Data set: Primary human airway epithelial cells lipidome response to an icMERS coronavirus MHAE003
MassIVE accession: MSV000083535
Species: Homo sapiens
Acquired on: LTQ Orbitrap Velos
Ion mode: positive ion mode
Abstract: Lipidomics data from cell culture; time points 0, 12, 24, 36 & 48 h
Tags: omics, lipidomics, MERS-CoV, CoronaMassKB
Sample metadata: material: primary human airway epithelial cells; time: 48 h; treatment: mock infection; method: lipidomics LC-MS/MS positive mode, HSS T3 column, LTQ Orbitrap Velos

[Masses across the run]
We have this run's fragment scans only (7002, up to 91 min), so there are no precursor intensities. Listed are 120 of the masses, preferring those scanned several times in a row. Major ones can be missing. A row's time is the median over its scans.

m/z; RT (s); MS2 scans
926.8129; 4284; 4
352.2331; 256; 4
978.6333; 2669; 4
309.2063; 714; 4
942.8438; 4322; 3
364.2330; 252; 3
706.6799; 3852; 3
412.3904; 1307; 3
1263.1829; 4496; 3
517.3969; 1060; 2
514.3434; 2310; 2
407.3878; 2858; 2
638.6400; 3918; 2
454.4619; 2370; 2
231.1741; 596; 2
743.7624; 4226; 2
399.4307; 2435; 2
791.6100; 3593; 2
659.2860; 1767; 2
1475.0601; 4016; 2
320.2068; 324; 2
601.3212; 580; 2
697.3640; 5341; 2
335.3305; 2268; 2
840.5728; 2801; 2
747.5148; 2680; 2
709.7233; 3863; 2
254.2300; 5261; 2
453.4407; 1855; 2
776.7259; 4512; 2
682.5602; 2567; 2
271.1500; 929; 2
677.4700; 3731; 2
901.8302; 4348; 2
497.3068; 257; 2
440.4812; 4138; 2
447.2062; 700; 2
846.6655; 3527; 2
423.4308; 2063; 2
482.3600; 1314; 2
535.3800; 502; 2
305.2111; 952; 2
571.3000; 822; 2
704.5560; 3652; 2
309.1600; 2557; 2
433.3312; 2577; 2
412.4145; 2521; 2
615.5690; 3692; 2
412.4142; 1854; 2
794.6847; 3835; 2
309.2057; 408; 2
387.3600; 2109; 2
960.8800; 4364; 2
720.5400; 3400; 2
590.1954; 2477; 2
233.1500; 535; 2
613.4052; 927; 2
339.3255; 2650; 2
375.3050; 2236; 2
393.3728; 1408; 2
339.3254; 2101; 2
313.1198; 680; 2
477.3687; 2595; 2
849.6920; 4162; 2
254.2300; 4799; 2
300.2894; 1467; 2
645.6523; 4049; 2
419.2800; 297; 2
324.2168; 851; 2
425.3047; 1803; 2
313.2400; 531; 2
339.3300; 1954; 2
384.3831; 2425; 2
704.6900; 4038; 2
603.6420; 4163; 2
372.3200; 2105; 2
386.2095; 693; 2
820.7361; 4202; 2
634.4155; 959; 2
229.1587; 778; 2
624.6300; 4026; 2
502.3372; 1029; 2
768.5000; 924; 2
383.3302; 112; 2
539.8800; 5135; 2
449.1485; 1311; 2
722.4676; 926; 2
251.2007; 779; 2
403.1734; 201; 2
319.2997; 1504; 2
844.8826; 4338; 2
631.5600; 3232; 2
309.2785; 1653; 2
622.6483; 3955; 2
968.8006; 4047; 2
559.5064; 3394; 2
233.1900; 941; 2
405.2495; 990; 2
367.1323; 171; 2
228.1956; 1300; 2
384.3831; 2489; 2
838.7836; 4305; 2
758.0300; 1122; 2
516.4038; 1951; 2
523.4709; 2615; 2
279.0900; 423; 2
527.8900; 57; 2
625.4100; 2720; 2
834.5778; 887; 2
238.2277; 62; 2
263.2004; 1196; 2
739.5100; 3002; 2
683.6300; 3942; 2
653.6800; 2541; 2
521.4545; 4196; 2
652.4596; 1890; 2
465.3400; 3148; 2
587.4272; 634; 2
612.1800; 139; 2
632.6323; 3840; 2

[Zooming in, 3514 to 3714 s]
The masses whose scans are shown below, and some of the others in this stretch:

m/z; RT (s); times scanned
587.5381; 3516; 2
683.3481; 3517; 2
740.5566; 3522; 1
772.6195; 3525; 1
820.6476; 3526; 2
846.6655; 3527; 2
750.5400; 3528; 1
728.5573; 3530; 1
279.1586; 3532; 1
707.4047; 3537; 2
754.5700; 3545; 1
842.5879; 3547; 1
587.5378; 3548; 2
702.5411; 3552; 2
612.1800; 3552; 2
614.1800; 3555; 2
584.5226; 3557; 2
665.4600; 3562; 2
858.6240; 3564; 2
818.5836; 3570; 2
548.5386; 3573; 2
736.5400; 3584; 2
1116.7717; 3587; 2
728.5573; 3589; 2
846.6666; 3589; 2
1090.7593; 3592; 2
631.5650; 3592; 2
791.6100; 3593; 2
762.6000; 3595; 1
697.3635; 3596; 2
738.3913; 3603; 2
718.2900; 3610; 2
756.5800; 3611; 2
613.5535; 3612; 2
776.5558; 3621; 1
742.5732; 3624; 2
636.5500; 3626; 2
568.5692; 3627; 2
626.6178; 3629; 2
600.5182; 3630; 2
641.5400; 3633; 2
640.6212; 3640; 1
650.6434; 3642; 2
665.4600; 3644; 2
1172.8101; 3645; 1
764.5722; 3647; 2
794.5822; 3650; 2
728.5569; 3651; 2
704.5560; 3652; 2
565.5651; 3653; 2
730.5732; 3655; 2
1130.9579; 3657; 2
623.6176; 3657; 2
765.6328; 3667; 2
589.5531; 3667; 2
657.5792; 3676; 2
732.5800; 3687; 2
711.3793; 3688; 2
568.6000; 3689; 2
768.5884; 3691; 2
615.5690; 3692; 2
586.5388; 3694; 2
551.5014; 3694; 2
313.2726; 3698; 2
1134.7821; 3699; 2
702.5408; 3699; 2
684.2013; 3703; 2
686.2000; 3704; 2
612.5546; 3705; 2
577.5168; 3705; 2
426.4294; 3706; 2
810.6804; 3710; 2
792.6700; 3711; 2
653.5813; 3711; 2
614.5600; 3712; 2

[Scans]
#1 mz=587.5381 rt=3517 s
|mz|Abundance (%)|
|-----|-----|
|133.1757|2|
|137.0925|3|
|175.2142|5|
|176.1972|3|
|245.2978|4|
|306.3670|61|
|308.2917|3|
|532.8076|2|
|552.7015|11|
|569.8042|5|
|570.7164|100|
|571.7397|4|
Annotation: Ion formula probably C39H71O3+. A better scan would help confirm this. Some main peaks are unassigned, so the spectrum may be mixed.

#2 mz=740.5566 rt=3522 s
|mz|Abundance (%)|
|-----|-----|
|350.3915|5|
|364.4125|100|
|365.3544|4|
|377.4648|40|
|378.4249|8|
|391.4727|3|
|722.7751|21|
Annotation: Ion formula probably C42H79NO7P+. Some main peaks are unassigned, so the spectrum may be mixed.

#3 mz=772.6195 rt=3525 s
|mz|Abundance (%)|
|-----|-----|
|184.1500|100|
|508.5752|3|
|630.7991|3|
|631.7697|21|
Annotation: Ion formula probably C44H87NO7P+. Some main peaks are unassigned, so the spectrum may be mixed.

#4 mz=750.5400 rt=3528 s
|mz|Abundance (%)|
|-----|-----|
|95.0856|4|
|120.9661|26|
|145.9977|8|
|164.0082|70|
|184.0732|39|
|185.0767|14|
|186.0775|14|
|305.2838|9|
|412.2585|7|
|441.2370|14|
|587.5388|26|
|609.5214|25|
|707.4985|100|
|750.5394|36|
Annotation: Ion formula probably C41H78NNaO7P+. A better scan would help confirm this. Estimated probability 0.79.
Assigned peaks:
  750.5394 C41H78NNaO7P+ (precursor)
  707.4985 C39H73NaO7P+ (C2H5N lost)
  609.5214 C39H70NaO3+ (C2H8NO4P lost)
  305.2838 C21H37O+
  164.0082 C2H8NNaO4P+
  145.9977 C2H6NNaO3P+
  95.0856 C7H11+

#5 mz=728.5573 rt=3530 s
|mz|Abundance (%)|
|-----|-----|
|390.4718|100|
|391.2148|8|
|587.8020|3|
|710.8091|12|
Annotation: Ion formula probably C41H79NO7P+. Some main peaks are unassigned, so the spectrum may be mixed.

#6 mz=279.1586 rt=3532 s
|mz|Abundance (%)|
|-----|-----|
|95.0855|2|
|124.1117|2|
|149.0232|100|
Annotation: Tentatively Dibutyl phthalate, CCCCOC(=O)c1ccccc1C(=O)OCCCC or a related isomer (C16H22O4, [M+H]+). Estimated probability 0.65. Likely class: Benzene and substituted derivatives.
Assigned peaks:
  149.0232 C8H5O3+ (C8H18O lost)

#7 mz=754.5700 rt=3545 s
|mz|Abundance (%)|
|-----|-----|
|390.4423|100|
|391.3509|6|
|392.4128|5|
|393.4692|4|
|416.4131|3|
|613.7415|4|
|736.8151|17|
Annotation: Ion formula C43H81NO7P+; adduct and structure open. A better scan would help confirm this. Some main peaks are unassigned, so the spectrum may be mixed.

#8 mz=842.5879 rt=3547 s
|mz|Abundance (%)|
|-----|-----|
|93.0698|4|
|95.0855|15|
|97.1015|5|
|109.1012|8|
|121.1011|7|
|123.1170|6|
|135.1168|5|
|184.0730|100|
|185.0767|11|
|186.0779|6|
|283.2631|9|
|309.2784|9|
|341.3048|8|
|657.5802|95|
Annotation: Lipid: PS 40:3 (C46H84NO10P, [M+H]+).
Assigned peaks:
  657.5802 C43H77O4+ (C3H8NO6P lost)
  341.3048 C21H41O3+
  309.2784 C20H37O2+
  283.2631 C18H35O2+
  135.1168 C10H15+
  123.1170 C9H15+
  121.1011 C9H13+
  109.1012 C8H13+
  97.1015 C7H13+
  95.0855 C7H11+
  93.0698 C7H9+

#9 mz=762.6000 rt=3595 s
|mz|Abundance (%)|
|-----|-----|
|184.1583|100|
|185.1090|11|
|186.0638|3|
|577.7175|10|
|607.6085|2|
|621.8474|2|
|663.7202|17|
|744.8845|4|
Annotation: Ion formula probably C42H85NO8P+. Some main peaks are unassigned, so the spectrum may be mixed.

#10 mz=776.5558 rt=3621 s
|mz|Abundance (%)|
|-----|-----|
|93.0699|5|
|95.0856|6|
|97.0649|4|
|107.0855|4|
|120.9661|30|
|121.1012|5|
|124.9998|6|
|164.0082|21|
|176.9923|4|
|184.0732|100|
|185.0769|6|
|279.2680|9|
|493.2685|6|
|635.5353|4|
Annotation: Level 4: C45H79NO7P+.
Assigned peaks:
  493.2685 C27H42O6P+
  279.2680 C19H35O+
  184.0732 C5H15NO4P+
  124.9998 C2H6O4P+
  121.1012 C9H13+
  95.0856 C7H11+
  93.0699 C7H9+

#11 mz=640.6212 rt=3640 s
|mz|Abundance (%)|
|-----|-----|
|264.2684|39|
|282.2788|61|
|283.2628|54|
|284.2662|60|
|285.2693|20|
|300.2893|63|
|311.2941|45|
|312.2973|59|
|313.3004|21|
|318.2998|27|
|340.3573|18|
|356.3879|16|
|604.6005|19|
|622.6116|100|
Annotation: Ion formula C40H82NO4+; adduct and structure open. Estimated probability 0.98. Likely class: Sphingolipids.
Assigned peaks:
  622.6116 C40H80NO3+ (H2O lost)
  604.6005 C40H78NO2+ (2 H2O lost)
  356.3879 C23H50NO+
  340.3573 C22H46NO+
  318.2998 C18H40NO3+
  311.2941 C20H39O2+
  300.2893 C18H38NO2+
  283.2628 C18H35O2+
  282.2788 C18H36NO+
  264.2684 C18H34N+

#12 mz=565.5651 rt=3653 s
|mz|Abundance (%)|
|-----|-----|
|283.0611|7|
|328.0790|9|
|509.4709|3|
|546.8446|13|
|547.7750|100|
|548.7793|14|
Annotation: Reads as inorganic or metal-containing ion. Estimated probability 0.80.

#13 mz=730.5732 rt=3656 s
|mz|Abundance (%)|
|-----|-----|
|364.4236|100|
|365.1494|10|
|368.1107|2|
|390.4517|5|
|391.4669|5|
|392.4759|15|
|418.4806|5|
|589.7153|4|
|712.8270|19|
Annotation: Ion formula probably C41H81NO7P+. A better scan would help confirm this. Some main peaks are unassigned, so the spectrum may be mixed.

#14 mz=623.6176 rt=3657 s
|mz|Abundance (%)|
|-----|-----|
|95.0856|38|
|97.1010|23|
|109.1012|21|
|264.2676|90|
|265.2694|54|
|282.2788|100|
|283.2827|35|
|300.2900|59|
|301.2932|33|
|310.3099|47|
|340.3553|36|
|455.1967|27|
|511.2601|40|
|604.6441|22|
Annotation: Small ions: 109.1012 C8H13+, 97.1010 C7H13+, 95.0856 C7H11+. Formula: undetermined. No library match.

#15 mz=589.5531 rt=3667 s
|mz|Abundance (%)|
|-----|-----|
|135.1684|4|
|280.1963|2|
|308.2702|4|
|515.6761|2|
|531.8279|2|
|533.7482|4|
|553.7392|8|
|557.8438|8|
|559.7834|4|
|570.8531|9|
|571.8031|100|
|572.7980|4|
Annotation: Ion formula C39H73O3+; adduct and structure open. A better scan would help confirm this. Some main peaks are unassigned, so the spectrum may be mixed.

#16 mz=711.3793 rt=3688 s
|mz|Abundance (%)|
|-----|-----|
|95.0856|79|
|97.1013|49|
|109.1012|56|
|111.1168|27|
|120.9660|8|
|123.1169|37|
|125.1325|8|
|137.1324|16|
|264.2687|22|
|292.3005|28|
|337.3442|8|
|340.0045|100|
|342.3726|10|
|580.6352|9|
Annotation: Small ions: 137.1324 C10H17+, 125.1325 C9H17+, 123.1169 C9H15+, 111.1168 C8H15+, 109.1012 C8H13+, 97.1013 C7H13+, 95.0856 C7H11+. Formula: undetermined. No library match.

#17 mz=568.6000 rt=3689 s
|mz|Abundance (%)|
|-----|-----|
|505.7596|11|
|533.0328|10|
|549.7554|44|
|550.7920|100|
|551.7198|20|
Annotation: Ion formula probably C37H78NO2+. A better scan would help confirm this.

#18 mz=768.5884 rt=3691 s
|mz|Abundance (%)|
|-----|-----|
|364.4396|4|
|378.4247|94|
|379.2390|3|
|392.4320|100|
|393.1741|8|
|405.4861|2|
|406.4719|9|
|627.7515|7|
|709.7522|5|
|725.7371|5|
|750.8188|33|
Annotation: Ion formula probably C44H83NO7P+. Some main peaks are unassigned, so the spectrum may be mixed.

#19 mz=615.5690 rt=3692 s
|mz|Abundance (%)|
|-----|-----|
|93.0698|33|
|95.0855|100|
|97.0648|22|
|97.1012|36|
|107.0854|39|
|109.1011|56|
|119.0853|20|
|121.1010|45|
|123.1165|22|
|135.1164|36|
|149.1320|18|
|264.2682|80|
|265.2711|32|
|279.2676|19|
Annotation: Small ions: 149.1320 C11H17+, 135.1164 C10H15+, 123.1165 C9H15+, 121.1010 C9H13+, 119.0853 C9H11+, 109.1011 C8H13+, 107.0854 C8H11+, 97.1012 C7H13+, 95.0855 C7H11+, 93.0698 C7H9+. Candidate ion formulas, none certain: C36H75N2O5+, score 0.09. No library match.

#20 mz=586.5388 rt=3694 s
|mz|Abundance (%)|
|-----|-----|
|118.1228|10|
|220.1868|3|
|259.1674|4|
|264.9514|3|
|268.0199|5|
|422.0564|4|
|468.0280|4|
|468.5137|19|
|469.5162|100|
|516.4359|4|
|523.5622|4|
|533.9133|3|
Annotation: Ion formula probably C35H72NO5+. A better scan would help confirm this.

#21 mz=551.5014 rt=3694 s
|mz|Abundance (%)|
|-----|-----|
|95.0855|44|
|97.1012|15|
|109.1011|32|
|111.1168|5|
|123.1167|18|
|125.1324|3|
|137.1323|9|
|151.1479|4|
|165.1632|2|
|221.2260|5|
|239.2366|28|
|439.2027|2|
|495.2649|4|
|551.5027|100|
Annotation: Ion formula C35H67O4+; adduct and structure open. Estimated probability 1.00. Likely class: Glycerolipids.
Assigned peaks:
  551.5027 C35H67O4+ (precursor)
  239.2366 C16H31O+
  221.2260 C16H29+
  165.1632 C12H21+
  151.1479 C11H19+
  137.1323 C10H17+
  125.1324 C9H17+
  123.1167 C9H15+
  111.1168 C8H15+
  109.1011 C8H13+
  97.1012 C7H13+
  95.0855 C7H11+

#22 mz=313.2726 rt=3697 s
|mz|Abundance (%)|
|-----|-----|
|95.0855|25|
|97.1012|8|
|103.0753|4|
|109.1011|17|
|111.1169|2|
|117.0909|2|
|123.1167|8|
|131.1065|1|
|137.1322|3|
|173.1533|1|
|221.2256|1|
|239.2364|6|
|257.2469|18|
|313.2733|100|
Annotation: Likely the lipid MG 16:0 (C19H38O4, [M+H-H2O]+). Estimated probability 0.74.
Assigned peaks:
  313.2733 C19H37O3+ (precursor)
  257.2469 C16H33O2+ (C3H4O lost)
  239.2364 C16H31O+ (C3H6O2 lost)
  221.2256 C16H29+ (C3H8O3 lost)
  137.1322 C10H17+ (C9H20O3 lost)
  123.1167 C9H15+ (C10H22O3 lost)
  117.0909 C6H13O2+ (C13H24O lost)
  111.1169 C8H15+
  109.1011 C8H13+
  103.0753 C5H11O2+
  97.1012 C7H13+
  95.0855 C7H11+

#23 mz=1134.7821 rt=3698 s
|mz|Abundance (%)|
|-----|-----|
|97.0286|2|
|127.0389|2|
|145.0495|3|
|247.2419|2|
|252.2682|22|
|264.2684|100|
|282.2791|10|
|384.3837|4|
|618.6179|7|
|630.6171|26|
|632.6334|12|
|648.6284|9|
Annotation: Tentatively iGb3Cer d18:1/24:1, CCCCCCCCC=CCCCCCCCCCCCCCC(=O)NC(COC1OC(CO)C(OC2OC(CO)C(O)C(OC3OC(CO)C(O)C(O)C3O)C2O)C(O)C1O)C(O)C=CCCCCCCCCCCCCC or a related isomer (C60H111NO18, [M+H]+). Estimated probability 0.53.
Assigned peaks:
  648.6284 C42H82NO3+
  632.6334 C42H82NO2+
  630.6171 C42H80NO2+
  384.3837 C24H50NO2+
  282.2791 C18H36NO+
  264.2684 C18H34N+
  252.2682 C17H34N+

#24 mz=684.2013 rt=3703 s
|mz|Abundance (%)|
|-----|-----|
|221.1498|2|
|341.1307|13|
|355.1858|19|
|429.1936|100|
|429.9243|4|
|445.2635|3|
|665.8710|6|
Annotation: Reads as siloxane background ion. A better scan would help confirm this. Estimated probability 0.93.

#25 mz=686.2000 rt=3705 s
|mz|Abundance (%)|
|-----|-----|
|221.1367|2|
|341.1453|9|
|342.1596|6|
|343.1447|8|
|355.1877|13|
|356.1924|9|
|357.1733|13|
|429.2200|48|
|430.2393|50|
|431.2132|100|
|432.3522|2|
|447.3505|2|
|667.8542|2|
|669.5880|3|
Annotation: Reads as siloxane background ion. A better scan would help confirm this. Estimated probability 0.93.

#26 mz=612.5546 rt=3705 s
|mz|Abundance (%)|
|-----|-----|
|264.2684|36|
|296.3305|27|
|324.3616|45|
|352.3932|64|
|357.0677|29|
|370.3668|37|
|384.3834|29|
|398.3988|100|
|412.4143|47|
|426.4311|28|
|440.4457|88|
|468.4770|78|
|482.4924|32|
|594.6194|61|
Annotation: Ion formula C37H74NO5+; adduct and structure open. Estimated probability 1.00.
Assigned peaks:
  482.4924 C31H64NO2+ (C6H10O3 lost)
  468.4770 C30H62NO2+ (C7H12O3 lost)
  440.4457 C28H58NO2+ (C9H16O3 lost)
  426.4311 C27H56NO2+ (C10H18O3 lost)
  412.4143 C26H54NO2+
  398.3988 C25H52NO2+
  384.3834 C24H50NO2+
  370.3668 C23H48NO2+
  352.3932 C24H50N+
  324.3616 C22H46N+
  296.3305 C20H42N+
  264.2684 C18H34N+

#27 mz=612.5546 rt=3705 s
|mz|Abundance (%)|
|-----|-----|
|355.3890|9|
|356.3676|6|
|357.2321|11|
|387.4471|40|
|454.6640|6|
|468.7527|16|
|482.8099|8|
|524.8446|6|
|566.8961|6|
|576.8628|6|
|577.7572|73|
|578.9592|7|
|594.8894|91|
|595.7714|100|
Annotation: Ion formula probably C37H74NO5+. Some main peaks are unassigned, so the spectrum may be mixed.

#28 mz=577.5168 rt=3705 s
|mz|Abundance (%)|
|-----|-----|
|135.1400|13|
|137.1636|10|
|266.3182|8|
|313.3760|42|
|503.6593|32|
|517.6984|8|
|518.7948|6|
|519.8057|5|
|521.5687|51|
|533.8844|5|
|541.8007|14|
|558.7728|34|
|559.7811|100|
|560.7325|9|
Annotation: Ion formula C37H69O4+; adduct and structure open. A better scan would help confirm this.

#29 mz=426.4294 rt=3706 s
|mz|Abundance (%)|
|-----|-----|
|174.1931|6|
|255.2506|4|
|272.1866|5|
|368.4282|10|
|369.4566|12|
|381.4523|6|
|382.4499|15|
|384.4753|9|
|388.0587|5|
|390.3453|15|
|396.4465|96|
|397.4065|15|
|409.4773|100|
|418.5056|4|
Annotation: Ion formula C27H56NO2+; adduct and structure open. A better scan would help confirm this. Some main peaks are unassigned, so the spectrum may be mixed.

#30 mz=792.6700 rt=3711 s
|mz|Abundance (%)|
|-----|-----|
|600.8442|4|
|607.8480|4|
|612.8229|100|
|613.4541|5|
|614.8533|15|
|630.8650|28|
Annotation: Ion formula C48H90NO7+; adduct and structure open. A better scan would help confirm this. Some main peaks are unassigned, so the spectrum may be mixed.

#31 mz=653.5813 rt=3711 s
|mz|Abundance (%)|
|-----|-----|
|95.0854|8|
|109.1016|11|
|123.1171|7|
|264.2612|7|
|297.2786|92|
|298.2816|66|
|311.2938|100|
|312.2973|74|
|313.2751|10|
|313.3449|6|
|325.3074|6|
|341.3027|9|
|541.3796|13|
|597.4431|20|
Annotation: Small ions: 123.1171 C9H15+, 109.1016 C8H13+, 95.0854 C7H11+. Formula: undetermined. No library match.

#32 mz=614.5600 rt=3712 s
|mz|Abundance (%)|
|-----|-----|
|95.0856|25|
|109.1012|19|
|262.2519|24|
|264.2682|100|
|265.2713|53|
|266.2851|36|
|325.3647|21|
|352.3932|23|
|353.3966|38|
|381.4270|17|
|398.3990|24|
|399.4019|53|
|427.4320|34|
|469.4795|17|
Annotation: Small ions: 109.1012 C8H13+, 95.0856 C7H11+. Formula: undetermined. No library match.

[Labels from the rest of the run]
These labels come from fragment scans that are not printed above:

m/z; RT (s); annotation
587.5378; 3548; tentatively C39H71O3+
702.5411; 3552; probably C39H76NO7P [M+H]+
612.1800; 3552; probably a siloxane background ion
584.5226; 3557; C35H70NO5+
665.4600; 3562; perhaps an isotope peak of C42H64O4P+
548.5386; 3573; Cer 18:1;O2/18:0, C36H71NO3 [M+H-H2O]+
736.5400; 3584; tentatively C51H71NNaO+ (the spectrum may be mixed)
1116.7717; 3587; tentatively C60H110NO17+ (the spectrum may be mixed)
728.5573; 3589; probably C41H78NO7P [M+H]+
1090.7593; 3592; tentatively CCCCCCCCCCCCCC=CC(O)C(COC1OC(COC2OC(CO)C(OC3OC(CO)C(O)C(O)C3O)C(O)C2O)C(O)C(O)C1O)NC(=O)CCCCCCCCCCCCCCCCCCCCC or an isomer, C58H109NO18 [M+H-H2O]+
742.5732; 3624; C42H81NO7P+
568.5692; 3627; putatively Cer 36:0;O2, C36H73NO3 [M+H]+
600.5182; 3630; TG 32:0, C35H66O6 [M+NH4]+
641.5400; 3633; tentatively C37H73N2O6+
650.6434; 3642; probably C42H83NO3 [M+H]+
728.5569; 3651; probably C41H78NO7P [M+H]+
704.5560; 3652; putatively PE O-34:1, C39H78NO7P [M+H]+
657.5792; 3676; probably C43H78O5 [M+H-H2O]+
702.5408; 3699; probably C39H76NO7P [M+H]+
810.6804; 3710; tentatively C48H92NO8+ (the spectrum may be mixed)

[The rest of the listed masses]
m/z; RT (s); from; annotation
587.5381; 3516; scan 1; tentatively C39H71O3+ (the spectrum may be mixed)
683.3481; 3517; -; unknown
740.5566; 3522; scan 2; tentatively C42H79NO7P+ (the spectrum may be mixed)
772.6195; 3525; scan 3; tentatively C44H87NO7P+ (the spectrum may be mixed)
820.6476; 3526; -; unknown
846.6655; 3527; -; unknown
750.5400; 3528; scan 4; tentatively C41H78NNaO7P+
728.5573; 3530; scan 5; tentatively C41H79NO7P+ (the spectrum may be mixed)
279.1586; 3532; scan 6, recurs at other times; tentatively Dibutyl phthalate or an isomer, C16H22O4 [M+H]+, usually a lab contaminant (perhaps background, or a peak's tail)
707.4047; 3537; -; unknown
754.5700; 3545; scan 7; probably C43H81NO7P+ (the spectrum may be mixed)
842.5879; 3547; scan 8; PS 40:3, C46H84NO10P [M+H]+
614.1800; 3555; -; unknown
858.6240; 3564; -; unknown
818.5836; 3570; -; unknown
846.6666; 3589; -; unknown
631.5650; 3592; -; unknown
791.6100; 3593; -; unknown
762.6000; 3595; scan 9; tentatively C42H85NO8P+ (the spectrum may be mixed)
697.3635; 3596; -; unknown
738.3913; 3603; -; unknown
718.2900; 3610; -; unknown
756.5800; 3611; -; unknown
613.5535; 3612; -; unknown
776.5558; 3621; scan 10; C45H79NO7P+
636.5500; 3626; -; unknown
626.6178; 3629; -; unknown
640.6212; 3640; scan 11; C40H82NO4+
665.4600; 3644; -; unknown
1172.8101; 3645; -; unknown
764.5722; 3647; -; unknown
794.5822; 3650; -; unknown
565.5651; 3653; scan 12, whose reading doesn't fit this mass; unknown
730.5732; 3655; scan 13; tentatively C41H81NO7P+ (the spectrum may be mixed)
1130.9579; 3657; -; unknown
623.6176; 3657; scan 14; unknown
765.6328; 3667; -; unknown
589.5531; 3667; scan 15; probably C39H73O3+ (the spectrum may be mixed)
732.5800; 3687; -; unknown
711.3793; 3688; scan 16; unknown
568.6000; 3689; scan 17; tentatively C37H78NO2+
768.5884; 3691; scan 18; tentatively C44H83NO7P+ (the spectrum may be mixed)
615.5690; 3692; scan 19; unknown
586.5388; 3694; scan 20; tentatively C35H72NO5+
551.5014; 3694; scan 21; C35H67O4+
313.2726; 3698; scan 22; likely MG 16:0, C19H38O4 [M+H-H2O]+
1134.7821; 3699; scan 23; tentatively iGb3Cer d18:1/24:1 or an isomer, C60H111NO18 [M+H]+
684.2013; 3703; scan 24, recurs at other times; probably a siloxane background ion (perhaps background, or a peak's tail)
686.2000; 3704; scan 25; probably a siloxane background ion
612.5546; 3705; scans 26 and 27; C37H74NO5+
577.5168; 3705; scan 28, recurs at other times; probably C37H69O4+ (perhaps background, or a peak's tail)
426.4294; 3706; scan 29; probably C27H56NO2+ (the spectrum may be mixed)
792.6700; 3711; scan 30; probably C48H90NO7+ (the spectrum may be mixed)
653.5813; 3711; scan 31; unknown
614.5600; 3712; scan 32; unknown